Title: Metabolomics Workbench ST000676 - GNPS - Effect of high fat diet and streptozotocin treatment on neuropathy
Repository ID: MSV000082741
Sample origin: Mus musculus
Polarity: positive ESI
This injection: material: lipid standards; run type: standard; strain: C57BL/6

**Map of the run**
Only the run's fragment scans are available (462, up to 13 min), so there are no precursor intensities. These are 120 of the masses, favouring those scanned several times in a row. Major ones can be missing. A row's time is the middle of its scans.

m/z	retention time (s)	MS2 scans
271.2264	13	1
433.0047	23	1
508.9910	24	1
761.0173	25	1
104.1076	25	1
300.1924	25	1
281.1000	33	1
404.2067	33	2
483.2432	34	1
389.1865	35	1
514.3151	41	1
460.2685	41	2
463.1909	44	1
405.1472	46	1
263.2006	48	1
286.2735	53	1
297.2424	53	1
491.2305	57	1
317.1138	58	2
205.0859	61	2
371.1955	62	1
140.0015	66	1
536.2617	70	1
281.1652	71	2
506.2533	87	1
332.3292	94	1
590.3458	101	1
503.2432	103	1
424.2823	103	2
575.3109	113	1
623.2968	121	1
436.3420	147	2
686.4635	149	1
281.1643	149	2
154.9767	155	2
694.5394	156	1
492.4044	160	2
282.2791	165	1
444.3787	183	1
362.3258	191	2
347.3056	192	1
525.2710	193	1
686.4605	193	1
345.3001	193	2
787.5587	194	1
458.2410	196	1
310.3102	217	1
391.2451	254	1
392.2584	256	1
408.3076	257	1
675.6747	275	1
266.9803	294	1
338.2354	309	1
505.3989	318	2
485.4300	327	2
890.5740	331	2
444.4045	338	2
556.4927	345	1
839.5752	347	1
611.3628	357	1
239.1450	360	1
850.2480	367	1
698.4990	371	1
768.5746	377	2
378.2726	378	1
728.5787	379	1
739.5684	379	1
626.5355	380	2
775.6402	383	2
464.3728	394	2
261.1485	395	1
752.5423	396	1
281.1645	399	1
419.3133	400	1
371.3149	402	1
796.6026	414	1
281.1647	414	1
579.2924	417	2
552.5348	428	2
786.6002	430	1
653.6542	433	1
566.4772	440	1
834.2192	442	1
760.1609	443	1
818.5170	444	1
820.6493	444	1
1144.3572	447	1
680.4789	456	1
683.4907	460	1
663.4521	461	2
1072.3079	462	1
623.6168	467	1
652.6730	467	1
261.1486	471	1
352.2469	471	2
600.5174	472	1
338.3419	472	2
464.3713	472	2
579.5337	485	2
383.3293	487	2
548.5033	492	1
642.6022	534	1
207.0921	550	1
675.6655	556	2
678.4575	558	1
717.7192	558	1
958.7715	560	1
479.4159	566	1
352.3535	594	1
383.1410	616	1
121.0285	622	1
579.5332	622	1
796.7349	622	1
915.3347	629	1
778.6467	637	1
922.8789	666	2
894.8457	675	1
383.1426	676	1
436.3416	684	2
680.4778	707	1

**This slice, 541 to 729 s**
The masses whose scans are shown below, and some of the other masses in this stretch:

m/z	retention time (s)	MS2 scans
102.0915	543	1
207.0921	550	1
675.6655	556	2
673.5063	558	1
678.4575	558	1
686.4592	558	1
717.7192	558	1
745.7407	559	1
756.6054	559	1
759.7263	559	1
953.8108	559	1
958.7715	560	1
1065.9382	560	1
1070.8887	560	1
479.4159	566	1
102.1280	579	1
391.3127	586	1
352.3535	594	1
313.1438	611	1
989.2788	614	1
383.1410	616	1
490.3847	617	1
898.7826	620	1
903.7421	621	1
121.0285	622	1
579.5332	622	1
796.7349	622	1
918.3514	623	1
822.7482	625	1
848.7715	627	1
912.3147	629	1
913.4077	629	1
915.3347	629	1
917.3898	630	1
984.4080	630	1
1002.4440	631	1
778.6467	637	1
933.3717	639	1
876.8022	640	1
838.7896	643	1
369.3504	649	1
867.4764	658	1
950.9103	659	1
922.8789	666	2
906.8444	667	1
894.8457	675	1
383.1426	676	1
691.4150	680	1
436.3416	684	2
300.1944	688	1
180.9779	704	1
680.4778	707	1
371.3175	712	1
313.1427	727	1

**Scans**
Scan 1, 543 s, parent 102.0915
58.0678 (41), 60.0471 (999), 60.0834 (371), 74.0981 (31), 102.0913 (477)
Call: Ion formula probably C5H12NO+.

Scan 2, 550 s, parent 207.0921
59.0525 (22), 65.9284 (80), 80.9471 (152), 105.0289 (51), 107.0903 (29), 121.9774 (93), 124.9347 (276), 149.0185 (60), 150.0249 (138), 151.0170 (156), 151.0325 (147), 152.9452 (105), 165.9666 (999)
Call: Probably not a sample metabolite as such: calcium adduct ion, CaC8H18NONa+. Confidence 0.67.

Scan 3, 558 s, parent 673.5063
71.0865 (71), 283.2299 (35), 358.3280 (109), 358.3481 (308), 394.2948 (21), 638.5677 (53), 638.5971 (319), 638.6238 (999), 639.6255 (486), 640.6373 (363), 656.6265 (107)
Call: Likely inorganic or metal-containing ion. This scan alone may not settle the call. Confidence 0.58.

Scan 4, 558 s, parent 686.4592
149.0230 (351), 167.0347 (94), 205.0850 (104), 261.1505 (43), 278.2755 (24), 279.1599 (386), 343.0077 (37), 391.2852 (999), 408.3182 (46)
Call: Ion formula probably C40H64NO8+. Another ion of the same compound would help confirm this. Confidence 0.69.
Assigned peaks:
391.2852 C24H39O4+
279.1599 C16H23O4+
205.0850 C12H13O3+
167.0347 C8H7O4+
149.0230 C8H5O3+

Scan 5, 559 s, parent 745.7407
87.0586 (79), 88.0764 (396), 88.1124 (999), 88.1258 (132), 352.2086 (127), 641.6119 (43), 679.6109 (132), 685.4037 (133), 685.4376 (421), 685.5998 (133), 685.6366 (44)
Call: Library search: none. No formula scored well. Fragments with one fitting formula: 88.1124 C5H14N+, 88.0764 C4H10NO+.

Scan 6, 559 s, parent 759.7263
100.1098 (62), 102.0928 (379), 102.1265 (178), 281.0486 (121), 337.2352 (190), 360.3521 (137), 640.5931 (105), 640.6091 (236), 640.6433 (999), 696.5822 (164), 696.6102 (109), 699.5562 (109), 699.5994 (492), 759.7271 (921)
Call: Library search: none. No formula scored well. Fragments with one fitting formula: 102.1265 C6H16N+, 102.0928 C5H12NO+.

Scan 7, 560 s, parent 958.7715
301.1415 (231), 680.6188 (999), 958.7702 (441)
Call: Ion formula probably C56H105NNaO9+. Another ion of the same compound would help confirm this. Confidence 0.74.

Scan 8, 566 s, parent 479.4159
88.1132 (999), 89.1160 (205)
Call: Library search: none. Tentative formulas, best first: C29H55N2O3+ 0.12. Fragments with one fitting formula: 88.1132 C5H14N+.

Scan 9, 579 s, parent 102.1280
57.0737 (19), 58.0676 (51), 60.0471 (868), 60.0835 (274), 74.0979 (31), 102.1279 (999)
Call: Ion formula probably C6H16N+.

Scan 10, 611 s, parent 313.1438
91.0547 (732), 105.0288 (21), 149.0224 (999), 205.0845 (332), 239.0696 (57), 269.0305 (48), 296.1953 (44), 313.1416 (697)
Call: Likely Benzyl butyl phthalate, CCCCOC(=O)c1ccccc1C(=O)OCc1ccccc1 or a close isomer (C19H20O4, [M+H]+). Confidence 0.72.
Assigned peaks:
313.1416 C19H21O4+ (precursor)
239.0696 C15H11O3+
205.0845 C12H13O3+
149.0224 C8H5O3+
91.0547 C7H7+

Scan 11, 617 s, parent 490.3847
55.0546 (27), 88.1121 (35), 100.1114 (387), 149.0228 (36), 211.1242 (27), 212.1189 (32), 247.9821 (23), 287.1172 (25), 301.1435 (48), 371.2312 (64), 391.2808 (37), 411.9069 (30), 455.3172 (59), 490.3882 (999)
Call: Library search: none. No formula scored well. Fragments with one fitting formula: 100.1114 C6H14N+, 88.1121 C5H14N+, 55.0546 C4H7+.

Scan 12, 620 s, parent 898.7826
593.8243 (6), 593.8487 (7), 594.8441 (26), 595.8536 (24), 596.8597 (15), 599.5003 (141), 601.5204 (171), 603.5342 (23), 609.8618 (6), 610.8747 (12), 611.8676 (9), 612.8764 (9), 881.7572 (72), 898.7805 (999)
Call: [M+NH4]+ of TG 54:5, C57H100O6 (rule-based lipid annotation).
Assigned peaks:
898.7805 C57H104NO6+ (precursor)
881.7572 C57H101O6+
603.5342 C39H71O4+
601.5204 C39H69O4+
599.5003 C39H67O4+

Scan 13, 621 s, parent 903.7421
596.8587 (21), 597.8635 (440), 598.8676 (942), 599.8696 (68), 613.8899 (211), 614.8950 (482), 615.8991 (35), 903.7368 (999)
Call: Comes out with scan 12, and the two masses fit one molecule, C57H100O6, as [M+NH4]+ there and [M+Na]+ here. That would make the ion C57H100NaO6+.

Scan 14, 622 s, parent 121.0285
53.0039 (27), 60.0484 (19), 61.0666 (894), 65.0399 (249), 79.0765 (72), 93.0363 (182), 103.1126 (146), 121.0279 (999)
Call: The ion is C7H5O2+.

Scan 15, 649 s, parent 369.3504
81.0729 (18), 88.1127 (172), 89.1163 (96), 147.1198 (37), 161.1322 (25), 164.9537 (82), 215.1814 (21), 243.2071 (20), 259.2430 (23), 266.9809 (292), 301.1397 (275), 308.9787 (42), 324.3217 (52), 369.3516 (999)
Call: Ion formula probably C27H45+. This scan alone may not settle the call.

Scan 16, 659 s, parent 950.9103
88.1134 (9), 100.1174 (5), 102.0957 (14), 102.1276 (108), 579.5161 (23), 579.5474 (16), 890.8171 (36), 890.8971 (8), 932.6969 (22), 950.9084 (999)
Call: Ion formula probably C60H120NO6+. Confidence 0.68.
Assigned peaks:
950.9084 C60H120NO6+ (precursor)
890.8971 C58H116NO4+

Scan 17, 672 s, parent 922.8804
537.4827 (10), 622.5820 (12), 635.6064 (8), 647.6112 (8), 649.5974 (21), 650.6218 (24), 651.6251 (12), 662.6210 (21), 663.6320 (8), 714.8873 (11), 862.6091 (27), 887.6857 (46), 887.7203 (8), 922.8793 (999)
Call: The ion is C58H116NO6+.

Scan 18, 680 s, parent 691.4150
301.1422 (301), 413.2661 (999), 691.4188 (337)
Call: Ion formula probably C40H60NaO8+. This scan alone may not settle the call. Confidence 0.88.

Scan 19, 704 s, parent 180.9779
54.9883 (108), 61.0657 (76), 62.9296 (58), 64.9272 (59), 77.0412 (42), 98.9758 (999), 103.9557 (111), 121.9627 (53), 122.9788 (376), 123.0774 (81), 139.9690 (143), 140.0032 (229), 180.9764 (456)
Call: Likely inorganic or metal-containing ion. Confidence 0.80.

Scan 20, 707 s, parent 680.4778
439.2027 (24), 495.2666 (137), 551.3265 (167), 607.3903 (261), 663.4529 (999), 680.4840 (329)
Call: Likely Tris(2,4-di-tert-butylphenyl)phosphate, CC(C)(C)c1ccc(OP(=O)(Oc2ccc(C(C)(C)C)cc2C(C)(C)C)Oc2ccc(C(C)(C)C)cc2C(C)(C)C)c(C(C)(C)C)c1 or a close isomer (C42H63O4P, [M+NH4]+). Confidence 0.78. Class: Organic phosphoric acids and derivatives.
Chance of each structure for C42H63O4P [M+NH4]+:
Tris(2,4-di-tert-butylphenyl)phosphate, CC(C)(C)c1ccc(OP(=O)(Oc2ccc(C(C)(C)C)cc2C(C)(C)C)Oc2ccc(C(C)(C)C)cc2C(C)(C)C)c(C(C)(C)C)c1: 0.36
tris(3,5-ditert-butylphenyl) phosphate, CC(C)(C)c1cc(OP(=O)(Oc2cc(C(C)(C)C)cc(C(C)(C)C)c2)Oc2cc(C(C)(C)C)cc(C(C)(C)C)c2)cc(C(C)(C)C)c1: 0.04
not listed: 0.60
Assigned peaks:
680.4840 C42H67NO4P+ (precursor)
663.4529 C42H64O4P+
607.3903 C38H56O4P+
551.3265 C34H48O4P+
495.2666 C30H40O4P+

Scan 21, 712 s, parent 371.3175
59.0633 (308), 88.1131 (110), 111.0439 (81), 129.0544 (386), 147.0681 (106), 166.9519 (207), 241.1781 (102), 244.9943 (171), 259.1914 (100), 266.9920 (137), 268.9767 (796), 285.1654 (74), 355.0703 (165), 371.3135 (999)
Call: Ion formula probably C22H43O4+. This scan alone may not settle the call.

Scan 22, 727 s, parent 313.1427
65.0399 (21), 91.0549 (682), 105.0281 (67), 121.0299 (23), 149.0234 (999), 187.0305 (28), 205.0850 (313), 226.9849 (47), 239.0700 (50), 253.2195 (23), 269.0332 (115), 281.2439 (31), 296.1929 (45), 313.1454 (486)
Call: Likely Benzyl butyl phthalate, CCCCOC(=O)c1ccccc1C(=O)OCc1ccccc1 or a close isomer (C19H20O4, [M+H]+). Confidence 0.80.
Chance of each structure for C19H20O4 [M+H]+:
Benzyl butyl phthalate, CCCCOC(=O)c1ccccc1C(=O)OCc1ccccc1: 0.44
not listed: 0.56
Assigned peaks:
313.1454 C19H21O4+ (precursor)
239.0700 C15H11O3+
205.0850 C12H13O3+
149.0234 C8H5O3+
91.0549 C7H7+

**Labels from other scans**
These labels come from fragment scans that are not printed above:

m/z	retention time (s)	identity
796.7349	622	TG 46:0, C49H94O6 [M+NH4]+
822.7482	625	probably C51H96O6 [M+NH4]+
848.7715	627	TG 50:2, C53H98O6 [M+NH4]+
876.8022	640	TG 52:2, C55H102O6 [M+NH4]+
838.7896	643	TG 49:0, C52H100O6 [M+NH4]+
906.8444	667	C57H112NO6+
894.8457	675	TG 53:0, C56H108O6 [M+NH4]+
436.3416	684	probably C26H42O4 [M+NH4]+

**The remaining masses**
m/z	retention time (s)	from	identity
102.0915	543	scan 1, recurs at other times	tentatively C5H12NO+ (perhaps background, or a peak's tail)
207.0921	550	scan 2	probably a calcium adduct ion
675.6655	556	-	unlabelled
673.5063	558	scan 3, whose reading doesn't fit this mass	unlabelled
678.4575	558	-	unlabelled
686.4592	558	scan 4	tentatively C40H64NO8+
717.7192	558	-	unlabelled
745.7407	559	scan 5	unlabelled
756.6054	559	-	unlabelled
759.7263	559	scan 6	unlabelled
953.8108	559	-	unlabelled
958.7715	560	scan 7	tentatively C56H105NNaO9+
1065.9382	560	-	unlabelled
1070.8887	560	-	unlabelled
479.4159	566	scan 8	unlabelled
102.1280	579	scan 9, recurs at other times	tentatively C6H16N+ (perhaps background, or a peak's tail)
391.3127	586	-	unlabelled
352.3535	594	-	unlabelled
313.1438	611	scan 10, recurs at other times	likely Benzyl butyl phthalate or an isomer, C19H20O4 [M+H]+, usually a lab contaminant (perhaps background, or a peak's tail)
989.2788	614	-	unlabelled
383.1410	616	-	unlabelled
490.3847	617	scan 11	unlabelled
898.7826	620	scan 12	TG 54:5, C57H100O6 [M+NH4]+
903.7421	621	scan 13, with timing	probably [M+Na]+ of the molecule that gives 898.7826 (TG 54:5)
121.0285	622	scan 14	probably C7H5O2+
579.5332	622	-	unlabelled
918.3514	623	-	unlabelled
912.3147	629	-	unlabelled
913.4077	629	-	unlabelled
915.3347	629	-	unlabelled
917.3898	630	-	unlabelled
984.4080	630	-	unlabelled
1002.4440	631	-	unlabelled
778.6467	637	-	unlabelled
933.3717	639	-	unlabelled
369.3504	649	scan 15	tentatively C27H45+
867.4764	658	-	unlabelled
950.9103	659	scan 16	tentatively C60H120NO6+
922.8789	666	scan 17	probably C58H116NO6+
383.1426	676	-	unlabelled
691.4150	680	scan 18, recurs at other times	tentatively C40H60NaO8+ (perhaps background, or a peak's tail)
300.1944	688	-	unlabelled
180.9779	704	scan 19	probably an inorganic or metal-containing ion
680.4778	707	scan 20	likely Tris(2,4-di-tert-butylphenyl)phosphate or an isomer, C42H63O4P [M+NH4]+, usually a lab contaminant
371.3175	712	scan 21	tentatively C22H43O4+
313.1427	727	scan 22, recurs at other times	likely Benzyl butyl phthalate or an isomer, C19H20O4 [M+H]+, usually a lab contaminant (perhaps background, or a peak's tail)

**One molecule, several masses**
- At 620 s, 2 masses probably come from one molecule, TG 54:5 (C57H100O6): 898.7826 [M+NH4]+ and 903.7421 [M+Na]+.